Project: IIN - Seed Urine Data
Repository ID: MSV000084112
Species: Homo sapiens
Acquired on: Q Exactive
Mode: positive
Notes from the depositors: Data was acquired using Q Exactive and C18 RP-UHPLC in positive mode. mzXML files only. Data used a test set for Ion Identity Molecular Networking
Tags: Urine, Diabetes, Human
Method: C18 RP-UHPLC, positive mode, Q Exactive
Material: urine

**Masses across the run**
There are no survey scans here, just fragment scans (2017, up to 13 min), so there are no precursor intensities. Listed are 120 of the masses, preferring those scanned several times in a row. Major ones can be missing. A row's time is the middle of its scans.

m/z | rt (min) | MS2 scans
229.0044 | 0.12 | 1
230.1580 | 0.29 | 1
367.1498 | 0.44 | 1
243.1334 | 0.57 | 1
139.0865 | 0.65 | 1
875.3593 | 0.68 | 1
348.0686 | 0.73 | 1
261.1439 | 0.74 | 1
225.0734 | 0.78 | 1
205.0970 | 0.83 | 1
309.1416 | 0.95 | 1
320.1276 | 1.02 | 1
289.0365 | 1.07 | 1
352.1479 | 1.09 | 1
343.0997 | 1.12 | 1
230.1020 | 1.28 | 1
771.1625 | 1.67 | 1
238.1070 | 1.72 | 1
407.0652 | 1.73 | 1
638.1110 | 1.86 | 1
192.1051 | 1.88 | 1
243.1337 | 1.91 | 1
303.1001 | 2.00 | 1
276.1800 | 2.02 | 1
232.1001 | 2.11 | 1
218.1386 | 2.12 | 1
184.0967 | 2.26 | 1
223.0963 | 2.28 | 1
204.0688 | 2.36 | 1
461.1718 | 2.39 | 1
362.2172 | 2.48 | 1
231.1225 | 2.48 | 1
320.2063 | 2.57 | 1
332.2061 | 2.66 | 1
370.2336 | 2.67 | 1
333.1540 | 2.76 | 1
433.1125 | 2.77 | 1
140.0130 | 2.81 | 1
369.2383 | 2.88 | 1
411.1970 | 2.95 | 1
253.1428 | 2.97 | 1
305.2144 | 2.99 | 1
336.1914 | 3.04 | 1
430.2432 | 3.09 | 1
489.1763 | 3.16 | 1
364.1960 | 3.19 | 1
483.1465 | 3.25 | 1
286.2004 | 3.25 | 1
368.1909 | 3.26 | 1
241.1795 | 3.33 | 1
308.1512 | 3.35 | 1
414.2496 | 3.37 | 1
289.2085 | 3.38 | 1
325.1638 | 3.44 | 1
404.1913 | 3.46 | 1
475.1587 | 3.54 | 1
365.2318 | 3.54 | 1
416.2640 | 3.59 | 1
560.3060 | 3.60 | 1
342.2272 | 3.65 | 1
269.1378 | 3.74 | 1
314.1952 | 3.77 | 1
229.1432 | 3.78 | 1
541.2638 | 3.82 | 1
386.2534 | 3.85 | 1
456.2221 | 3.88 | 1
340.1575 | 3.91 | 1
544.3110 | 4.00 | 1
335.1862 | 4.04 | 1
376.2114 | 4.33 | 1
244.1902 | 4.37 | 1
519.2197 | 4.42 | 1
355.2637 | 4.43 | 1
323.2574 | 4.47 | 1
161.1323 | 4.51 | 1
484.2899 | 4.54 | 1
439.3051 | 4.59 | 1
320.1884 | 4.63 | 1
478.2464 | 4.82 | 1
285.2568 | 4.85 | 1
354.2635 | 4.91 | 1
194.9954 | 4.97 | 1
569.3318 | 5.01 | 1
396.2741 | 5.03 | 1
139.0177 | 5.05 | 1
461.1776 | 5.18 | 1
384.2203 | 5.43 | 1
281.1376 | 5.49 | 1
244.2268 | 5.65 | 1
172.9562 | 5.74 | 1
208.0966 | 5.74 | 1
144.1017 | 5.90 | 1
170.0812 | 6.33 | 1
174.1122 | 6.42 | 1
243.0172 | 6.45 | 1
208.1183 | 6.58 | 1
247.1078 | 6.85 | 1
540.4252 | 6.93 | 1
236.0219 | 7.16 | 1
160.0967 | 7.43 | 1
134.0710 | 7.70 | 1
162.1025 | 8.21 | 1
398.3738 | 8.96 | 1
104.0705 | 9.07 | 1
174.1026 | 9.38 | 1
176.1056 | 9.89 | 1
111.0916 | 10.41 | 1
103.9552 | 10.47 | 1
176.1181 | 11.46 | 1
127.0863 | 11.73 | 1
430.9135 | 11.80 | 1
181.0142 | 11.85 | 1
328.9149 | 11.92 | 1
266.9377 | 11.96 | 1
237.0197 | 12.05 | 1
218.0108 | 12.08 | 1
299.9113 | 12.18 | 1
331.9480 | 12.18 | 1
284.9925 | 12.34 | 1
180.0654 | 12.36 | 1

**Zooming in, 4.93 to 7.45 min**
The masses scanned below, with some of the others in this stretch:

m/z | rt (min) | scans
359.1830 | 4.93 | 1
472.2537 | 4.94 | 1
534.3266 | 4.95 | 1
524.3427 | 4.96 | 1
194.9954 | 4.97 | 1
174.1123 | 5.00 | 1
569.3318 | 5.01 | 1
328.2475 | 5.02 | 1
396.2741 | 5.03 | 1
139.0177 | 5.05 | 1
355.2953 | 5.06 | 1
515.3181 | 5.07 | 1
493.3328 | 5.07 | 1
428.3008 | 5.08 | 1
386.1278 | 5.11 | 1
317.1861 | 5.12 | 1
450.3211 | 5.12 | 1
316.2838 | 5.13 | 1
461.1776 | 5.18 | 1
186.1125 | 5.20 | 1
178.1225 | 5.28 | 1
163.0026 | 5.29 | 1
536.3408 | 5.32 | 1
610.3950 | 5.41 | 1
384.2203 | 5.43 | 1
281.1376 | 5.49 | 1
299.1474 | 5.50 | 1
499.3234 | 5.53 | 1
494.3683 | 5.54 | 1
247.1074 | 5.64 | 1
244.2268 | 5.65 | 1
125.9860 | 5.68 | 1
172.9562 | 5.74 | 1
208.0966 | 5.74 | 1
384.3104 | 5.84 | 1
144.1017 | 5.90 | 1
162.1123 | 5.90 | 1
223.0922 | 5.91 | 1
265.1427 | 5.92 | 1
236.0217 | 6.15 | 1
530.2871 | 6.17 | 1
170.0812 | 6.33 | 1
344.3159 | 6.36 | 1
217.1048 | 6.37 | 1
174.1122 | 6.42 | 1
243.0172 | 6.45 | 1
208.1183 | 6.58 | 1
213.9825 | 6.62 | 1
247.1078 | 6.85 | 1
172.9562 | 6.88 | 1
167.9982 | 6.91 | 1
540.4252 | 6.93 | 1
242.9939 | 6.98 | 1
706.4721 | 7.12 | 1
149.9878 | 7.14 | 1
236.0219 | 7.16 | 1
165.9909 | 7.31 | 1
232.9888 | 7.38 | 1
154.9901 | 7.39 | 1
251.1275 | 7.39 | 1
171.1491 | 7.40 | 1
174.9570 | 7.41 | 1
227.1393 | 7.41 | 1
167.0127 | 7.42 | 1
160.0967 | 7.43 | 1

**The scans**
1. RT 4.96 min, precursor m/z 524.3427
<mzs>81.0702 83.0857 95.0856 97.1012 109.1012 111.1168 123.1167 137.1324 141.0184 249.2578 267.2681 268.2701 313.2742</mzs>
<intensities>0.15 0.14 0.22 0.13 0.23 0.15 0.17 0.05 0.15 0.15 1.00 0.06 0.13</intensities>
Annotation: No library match. Ranked ion formulas (unconfirmed): C25H50NO10+, score 0.72. If right, neutral C25H46O10, [M+NH4]+. Assuming C25H50NO10+: fragment formulas: 313.2742 C19H37O3+, 267.2681 C18H35O+, 249.2578 C18H33+, 141.0184 C6H5O4+, 137.1324 C10H17+, 123.1167 C9H15+, 111.1168 C8H15+, 109.1012 C8H13+, 97.1012 C7H13+, 95.0856 C7H11+, 83.0857 C6H11+, 81.0702 C6H9+.

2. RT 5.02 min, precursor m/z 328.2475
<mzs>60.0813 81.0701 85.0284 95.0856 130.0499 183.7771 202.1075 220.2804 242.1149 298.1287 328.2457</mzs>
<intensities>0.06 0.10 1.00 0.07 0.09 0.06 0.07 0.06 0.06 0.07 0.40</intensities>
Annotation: Ion formula probably C18H34NO4+. (p = 0.87).
Assigned peaks:
  60.0813 C3H10N+
  81.0701 C6H9+
  85.0284 C4H5O2+
  95.0856 C7H11+
  130.0499 C5H8NO3+ loss of C13H26O
  202.1075 C9H16NO4+ loss of C9H18
  328.2457 precursor

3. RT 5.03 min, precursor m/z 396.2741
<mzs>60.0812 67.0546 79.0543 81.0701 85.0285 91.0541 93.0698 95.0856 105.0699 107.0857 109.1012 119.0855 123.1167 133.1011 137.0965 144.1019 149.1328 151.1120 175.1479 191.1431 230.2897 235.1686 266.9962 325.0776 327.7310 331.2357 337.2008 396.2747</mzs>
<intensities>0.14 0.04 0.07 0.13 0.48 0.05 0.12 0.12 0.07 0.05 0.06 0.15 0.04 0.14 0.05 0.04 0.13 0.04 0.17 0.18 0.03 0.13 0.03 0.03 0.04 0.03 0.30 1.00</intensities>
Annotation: Lipid: CAR 15:3;O (C22H37NO5, [M+H]+). The places of the oxygens and of any double bond are not determined.
Assigned peaks:
  60.0812 C3H10N+
  67.0546 C5H7+
  79.0543 C6H7+
  81.0701 C6H9+
  85.0285 C4H5O2+
  91.0541 C7H7+
  93.0698 C7H9+
  95.0856 C7H11+
  105.0699 C8H9+
  107.0857 C8H11+
  109.1012 C8H13+
  119.0855 C9H11+
  123.1167 C9H15+
  133.1011 C10H13+
  137.0965 C9H13O+
  144.1019 C7H14NO2+
  149.1328 C11H17+
  151.1120 C10H15O+
  175.1479 C13H19+
  191.1431 C13H19O+
  235.1686 C15H23O2+ loss of C7H15NO3
  337.2008 C19H29O5+ loss of C3H9N
  396.2747 precursor

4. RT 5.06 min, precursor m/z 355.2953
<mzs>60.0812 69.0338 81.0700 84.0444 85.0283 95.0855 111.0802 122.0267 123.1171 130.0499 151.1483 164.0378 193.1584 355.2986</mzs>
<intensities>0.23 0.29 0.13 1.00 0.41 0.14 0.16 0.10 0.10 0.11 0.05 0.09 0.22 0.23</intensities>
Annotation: Ion formula probably C20H39N2O3+. (p = 0.77).
Assigned peaks:
  60.0812 C3H10N+
  69.0338 C4H5O+
  81.0700 C6H9+
  84.0444 C4H6NO+
  85.0283 C4H5O2+
  95.0855 C7H11+
  111.0802 C7H11O+
  123.1171 C9H15+
  130.0499 C5H8NO3+
  151.1483 C11H19+
  193.1584 C13H21O+ loss of C7H18N2O2
  355.2986 precursor

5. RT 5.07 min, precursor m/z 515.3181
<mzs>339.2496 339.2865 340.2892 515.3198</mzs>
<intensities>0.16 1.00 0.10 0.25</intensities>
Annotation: C25H48NaO9+; most likely C25H48O9 as [M+Na]+. No structure assigned. (p = 0.98). Likely class: Organooxygen compounds.
Ranked candidates for C25H48O9 [M+Na]+:
  Kribelloside D, CC(C)CCCCCCCCCCCCCOCC(O)COC1OC(C(=O)O)C(O)C(O)C1O: 12%
  other: 88%
Assigned peaks:
  339.2496 C18H36NaO4+ loss of C7H12O5
  339.2865 C19H40NaO3+ loss of C6H8O6
  515.3198 precursor

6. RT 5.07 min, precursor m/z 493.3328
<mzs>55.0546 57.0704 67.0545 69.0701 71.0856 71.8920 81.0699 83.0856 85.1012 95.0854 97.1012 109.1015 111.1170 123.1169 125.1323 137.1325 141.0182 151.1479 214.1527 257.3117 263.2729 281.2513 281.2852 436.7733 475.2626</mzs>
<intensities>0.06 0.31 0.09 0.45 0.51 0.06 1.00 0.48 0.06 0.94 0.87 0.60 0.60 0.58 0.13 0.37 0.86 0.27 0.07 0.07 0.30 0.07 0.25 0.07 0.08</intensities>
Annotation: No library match. Ranked ion formulas (unconfirmed): C29H49O4S+, score 0.19; C32H45O4+, score 0.13. Fragments with one fitting formula: 151.1479 C11H19+, 137.1325 C10H17+, 125.1323 C9H17+, 123.1169 C9H15+, 111.1170 C8H15+, 109.1015 C8H13+, 97.1012 C7H13+, 95.0854 C7H11+, 85.1012 C6H13+, 83.0856 C6H11+, 81.0699 C6H9+, 71.0856 C5H11+, 69.0701 C5H9+, 67.0545 C5H7+, 57.0704 C4H9+, 55.0546 C4H7+.

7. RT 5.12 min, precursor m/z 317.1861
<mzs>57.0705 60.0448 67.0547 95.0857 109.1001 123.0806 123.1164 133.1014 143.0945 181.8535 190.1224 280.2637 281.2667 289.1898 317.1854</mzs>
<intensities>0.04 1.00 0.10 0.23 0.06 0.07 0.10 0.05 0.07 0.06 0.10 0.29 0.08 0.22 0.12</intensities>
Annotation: The ion is C18H25N2O3+. A better scan would help confirm this. (p = 0.91).
Assigned peaks:
  57.0705 C4H9+
  60.0448 C2H6NO+
  67.0547 C5H7+
  95.0857 C7H11+
  123.0806 C8H11O+ loss of C10H14N2O2
  123.1164 C9H15+ loss of C9H10N2O3
  133.1014 C10H13+ loss of C8H12N2O3
  190.1224 C12H16NO+ loss of C6H9NO2
  289.1898 C17H25N2O2+ loss of CO
  317.1854 precursor

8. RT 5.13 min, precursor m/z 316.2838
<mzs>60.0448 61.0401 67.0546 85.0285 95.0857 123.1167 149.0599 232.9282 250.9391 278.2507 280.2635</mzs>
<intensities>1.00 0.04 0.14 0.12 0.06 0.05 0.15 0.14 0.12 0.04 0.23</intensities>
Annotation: C18H38NO3+; most likely C18H37NO3 as [M+H]+. No structure assigned. (p = 0.95).
Ranked candidates for C18H37NO3 [M+H]+:
  Prosopine, CC(O)CCCCCCCCCCC1CCC(O)C(CO)N1: 14%
  2-(hydroxymethyl)-5-tridecylpyrrolidine-3,4-diol, CCCCCCCCCCCCCC1NC(CO)C(O)C1O: 4%
  other: 82%
Assigned peaks:
  60.0448 C2H6NO+
  67.0546 C5H7+
  85.0285 C4H5O2+
  95.0857 C7H11+
  123.1167 C9H15+
  280.2635 C18H34NO+ loss of 2 H2O

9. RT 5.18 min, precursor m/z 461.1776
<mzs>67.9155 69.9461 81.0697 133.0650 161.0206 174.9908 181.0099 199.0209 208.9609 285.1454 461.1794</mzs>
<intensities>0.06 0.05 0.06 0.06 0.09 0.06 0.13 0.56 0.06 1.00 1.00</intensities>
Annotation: C22H30NaO9+; most likely C22H30O9 as [M+Na]+. No structure assigned. (p = 0.95). Likely class: Organooxygen compounds.
Assigned peaks:
  81.0697 C6H9+
  133.0650 C9H9O+
  161.0206 C7H6NaO3+
  181.0099 C6H6NaO5+
  199.0209 C6H8NaO6+
  285.1454 C16H22NaO3+ loss of C6H8O6
  461.1794 precursor

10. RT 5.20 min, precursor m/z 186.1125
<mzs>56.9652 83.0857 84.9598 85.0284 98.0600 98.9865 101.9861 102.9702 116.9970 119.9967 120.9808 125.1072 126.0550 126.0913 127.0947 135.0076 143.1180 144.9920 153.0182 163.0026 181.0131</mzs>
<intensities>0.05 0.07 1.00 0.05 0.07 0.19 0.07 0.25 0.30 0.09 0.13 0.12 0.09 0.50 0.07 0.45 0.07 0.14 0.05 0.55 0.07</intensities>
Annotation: Ion formula probably C9H16NO3+. This spectrum alone may not be enough to confirm it. Much of the strong signal is not assigned to this ion.

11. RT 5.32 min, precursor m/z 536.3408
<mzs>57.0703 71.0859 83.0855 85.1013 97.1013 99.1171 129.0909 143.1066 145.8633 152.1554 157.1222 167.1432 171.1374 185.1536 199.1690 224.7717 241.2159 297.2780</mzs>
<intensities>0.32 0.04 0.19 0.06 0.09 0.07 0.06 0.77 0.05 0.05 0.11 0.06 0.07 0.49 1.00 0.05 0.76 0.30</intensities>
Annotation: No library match. Ranked ion formulas (unconfirmed): C26H50NO10+, score 0.34. Fragments with one fitting formula: 167.1432 C11H19O+, 157.1222 C9H17O2+, 143.1066 C8H15O2+, 129.0909 C7H13O2+, 99.1171 C7H15+, 97.1013 C7H13+, 85.1013 C6H13+, 83.0855 C6H11+, 57.0703 C4H9+.

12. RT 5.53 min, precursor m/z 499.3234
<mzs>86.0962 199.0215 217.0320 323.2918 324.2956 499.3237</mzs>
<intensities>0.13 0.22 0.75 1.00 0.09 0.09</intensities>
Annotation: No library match. No confident formula. Mass differences fit C6H8O6 to 323.2918. Fragments with one fitting formula: 86.0962 C5H12N+.

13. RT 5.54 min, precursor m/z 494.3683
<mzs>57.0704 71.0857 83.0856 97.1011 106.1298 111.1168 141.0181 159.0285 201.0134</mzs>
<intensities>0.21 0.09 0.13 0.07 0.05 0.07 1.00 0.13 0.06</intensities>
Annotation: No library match. No confident formula. Fragments with one fitting formula: 111.1168 C8H15+, 97.1011 C7H13+, 83.0856 C6H11+, 71.0857 C5H11+, 57.0704 C4H9+.

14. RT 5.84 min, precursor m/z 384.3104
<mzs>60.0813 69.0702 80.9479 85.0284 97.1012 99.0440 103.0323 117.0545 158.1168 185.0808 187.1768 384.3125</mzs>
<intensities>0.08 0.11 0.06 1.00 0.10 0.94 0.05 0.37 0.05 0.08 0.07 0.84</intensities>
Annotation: The ion is C22H42NO4+. (p = 0.99). Likely class: Fatty Acyls.
Assigned peaks:
  60.0813 C3H10N+
  69.0702 C5H9+
  85.0284 C4H5O2+
  97.1012 C7H13+
  99.0440 C5H7O2+
  117.0545 C5H9O3+
  158.1168 C8H16NO2+
  185.0808 C9H13O4+ loss of C13H29N
  384.3125 precursor

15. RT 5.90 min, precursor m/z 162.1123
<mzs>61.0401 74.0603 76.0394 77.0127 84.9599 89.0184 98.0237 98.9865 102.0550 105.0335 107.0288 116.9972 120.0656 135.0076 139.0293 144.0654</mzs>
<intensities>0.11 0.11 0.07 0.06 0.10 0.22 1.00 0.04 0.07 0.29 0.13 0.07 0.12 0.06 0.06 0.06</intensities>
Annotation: Ion formula probably C7H16NO3+. Much of the strong signal is not assigned to this ion.

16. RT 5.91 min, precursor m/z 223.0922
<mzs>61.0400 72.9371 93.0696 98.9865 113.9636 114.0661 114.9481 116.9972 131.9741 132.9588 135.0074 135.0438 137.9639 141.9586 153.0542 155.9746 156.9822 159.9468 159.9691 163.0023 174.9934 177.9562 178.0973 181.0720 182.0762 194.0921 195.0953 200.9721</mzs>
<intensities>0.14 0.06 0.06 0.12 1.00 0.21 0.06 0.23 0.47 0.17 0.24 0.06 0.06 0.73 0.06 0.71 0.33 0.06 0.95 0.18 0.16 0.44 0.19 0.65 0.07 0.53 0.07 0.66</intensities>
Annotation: Ion formula probably C7H15N2O6+. This spectrum alone may not be enough to confirm it. Much of the strong signal is not assigned to this ion.

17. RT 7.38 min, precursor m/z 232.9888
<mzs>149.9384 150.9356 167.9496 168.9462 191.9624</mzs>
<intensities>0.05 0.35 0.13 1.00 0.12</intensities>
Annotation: Likely inorganic or metal-containing ion. (p = 0.80)

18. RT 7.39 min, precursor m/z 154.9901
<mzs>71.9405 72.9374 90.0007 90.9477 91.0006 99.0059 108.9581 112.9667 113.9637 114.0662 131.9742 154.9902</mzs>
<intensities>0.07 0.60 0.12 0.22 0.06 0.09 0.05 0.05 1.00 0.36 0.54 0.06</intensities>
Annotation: Likely inorganic or metal-containing ion. (p = 0.80)

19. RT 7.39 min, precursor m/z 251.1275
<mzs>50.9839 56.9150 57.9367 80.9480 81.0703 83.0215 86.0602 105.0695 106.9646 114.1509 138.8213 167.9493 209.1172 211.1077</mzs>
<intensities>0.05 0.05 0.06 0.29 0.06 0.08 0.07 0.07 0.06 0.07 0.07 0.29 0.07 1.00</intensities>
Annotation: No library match. No confident formula. Fragments with one fitting formula: 105.0695 C8H9+, 86.0602 C4H8NO+, 81.0703 C6H9+.

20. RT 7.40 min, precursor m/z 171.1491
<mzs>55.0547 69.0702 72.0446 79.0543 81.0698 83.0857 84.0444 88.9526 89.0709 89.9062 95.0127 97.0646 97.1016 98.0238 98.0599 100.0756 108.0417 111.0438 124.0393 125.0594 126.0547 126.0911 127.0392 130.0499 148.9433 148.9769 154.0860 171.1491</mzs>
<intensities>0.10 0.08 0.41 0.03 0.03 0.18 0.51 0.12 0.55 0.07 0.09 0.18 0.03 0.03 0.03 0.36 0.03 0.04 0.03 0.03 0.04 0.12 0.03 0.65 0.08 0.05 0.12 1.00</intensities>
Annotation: The ion is C9H19N2O+. (p = 1.00).
Assigned peaks:
  55.0547 C4H7+ loss of C5H12N2O
  69.0702 C5H9+ loss of C4H10N2O
  72.0446 C3H6NO+ loss of C6H13N
  79.0543 C6H7+
  81.0698 C6H9+ loss of C3H10N2O
  83.0857 C6H11+ loss of C3H8N2O
  84.0444 C4H6NO+ loss of C5H13N
  89.0709 C3H9N2O+ loss of C6H10
  97.0646 C6H9O+ loss of C3H10N2
  97.1016 C7H13+ loss of C2H6N2O
  98.0599 C5H8NO+ loss of C4H11N
  100.0756 C5H10NO+ loss of C4H9N
  126.0911 C7H12NO+ loss of C2H7N
  171.1491 precursor

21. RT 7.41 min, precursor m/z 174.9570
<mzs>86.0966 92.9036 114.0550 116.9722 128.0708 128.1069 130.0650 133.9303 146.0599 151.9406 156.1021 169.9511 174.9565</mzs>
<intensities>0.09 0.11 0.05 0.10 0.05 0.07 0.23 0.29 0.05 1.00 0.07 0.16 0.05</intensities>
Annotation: Likely inorganic or metal-containing ion. A better scan would help confirm this. (p = 0.78)

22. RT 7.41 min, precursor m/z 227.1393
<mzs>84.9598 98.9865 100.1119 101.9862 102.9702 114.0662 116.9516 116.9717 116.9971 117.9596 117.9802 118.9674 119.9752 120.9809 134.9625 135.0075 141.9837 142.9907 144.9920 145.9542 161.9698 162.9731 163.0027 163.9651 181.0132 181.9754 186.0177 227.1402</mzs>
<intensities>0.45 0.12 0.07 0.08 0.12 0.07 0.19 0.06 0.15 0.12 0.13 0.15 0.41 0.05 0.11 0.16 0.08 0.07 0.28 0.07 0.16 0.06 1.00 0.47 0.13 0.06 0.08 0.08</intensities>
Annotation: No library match. No confident formula. Fragments with one fitting formula: 100.1119 C6H14N+.

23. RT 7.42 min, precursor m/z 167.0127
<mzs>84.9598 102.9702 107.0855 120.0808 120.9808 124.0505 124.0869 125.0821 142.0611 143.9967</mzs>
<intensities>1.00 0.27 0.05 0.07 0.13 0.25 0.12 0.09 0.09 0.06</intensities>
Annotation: Reads as calcium adduct ion (CaC5H7N2O2+). A better scan would help confirm this. (p = 0.84)

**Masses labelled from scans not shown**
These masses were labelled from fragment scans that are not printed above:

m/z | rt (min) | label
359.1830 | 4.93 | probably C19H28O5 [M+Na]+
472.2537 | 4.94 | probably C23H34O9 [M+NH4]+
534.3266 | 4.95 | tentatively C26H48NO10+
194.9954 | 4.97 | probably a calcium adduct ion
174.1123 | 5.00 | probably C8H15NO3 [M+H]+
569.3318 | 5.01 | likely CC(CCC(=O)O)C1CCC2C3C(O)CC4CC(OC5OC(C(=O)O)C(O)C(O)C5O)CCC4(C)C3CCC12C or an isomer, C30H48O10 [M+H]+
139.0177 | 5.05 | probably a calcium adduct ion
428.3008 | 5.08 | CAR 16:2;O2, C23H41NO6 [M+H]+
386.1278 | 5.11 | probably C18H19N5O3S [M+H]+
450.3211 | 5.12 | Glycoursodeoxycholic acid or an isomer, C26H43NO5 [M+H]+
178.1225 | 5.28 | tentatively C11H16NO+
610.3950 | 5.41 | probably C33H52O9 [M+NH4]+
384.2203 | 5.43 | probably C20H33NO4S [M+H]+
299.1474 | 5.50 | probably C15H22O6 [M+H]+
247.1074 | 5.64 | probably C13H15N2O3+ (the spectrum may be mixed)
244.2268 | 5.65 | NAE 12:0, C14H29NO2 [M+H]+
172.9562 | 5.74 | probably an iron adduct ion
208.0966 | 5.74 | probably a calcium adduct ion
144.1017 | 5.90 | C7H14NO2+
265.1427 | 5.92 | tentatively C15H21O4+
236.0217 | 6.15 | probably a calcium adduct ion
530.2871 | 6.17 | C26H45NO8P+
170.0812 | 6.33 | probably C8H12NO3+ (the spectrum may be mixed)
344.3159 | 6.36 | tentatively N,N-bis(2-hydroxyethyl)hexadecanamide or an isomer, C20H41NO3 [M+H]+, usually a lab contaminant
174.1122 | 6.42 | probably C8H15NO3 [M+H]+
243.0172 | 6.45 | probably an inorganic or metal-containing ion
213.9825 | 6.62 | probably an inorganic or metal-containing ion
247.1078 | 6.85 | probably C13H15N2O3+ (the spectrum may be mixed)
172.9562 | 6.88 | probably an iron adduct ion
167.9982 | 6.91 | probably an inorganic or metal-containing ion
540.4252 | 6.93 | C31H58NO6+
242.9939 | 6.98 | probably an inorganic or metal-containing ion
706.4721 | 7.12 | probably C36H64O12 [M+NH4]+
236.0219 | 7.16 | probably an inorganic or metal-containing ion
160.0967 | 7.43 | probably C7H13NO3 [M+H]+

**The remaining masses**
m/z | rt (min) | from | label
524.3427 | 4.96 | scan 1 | unassigned
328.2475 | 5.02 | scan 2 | tentatively C18H34NO4+
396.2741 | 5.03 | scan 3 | CAR 15:3;O, C22H37NO5 [M+H]+
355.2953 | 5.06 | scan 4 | tentatively C20H39N2O3+
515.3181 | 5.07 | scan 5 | probably C25H48O9 [M+Na]+
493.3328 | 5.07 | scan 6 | unassigned
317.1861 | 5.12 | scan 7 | probably C18H25N2O3+
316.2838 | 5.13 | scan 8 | probably C18H37NO3 [M+H]+
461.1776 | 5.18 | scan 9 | probably C22H30O9 [M+Na]+
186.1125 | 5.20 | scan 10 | tentatively C9H16NO3+ (the spectrum may be mixed)
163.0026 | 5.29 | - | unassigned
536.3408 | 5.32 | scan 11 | unassigned
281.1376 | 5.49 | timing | probably [M+H-H2O]+ of the molecule that gives 299.1474 (C15H22O6)
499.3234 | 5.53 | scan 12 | unassigned
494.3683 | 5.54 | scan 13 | unassigned
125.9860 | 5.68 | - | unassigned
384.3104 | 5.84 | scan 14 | C22H42NO4+
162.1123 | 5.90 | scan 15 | tentatively C7H16NO3+ (the spectrum may be mixed)
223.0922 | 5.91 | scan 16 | tentatively C7H15N2O6+ (the spectrum may be mixed)
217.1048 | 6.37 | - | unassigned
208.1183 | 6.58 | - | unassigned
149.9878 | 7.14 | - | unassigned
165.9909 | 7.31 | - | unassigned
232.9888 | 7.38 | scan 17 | probably an inorganic or metal-containing ion
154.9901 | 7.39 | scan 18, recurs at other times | probably an inorganic or metal-containing ion (perhaps background, or a peak's tail)
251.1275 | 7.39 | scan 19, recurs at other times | unassigned (perhaps background, or a peak's tail)
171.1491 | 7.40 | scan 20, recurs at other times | C9H19N2O+ (perhaps background, or a peak's tail)
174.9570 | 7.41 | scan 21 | probably an inorganic or metal-containing ion
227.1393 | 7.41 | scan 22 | unassigned
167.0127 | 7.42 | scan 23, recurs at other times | probably a calcium adduct ion (perhaps background, or a peak's tail)

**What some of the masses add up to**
- At 5.50 min, 2 masses probably come from one molecule, C15H22O6: 299.1474 [M+H]+ and 281.1376 [M+H-H2O]+.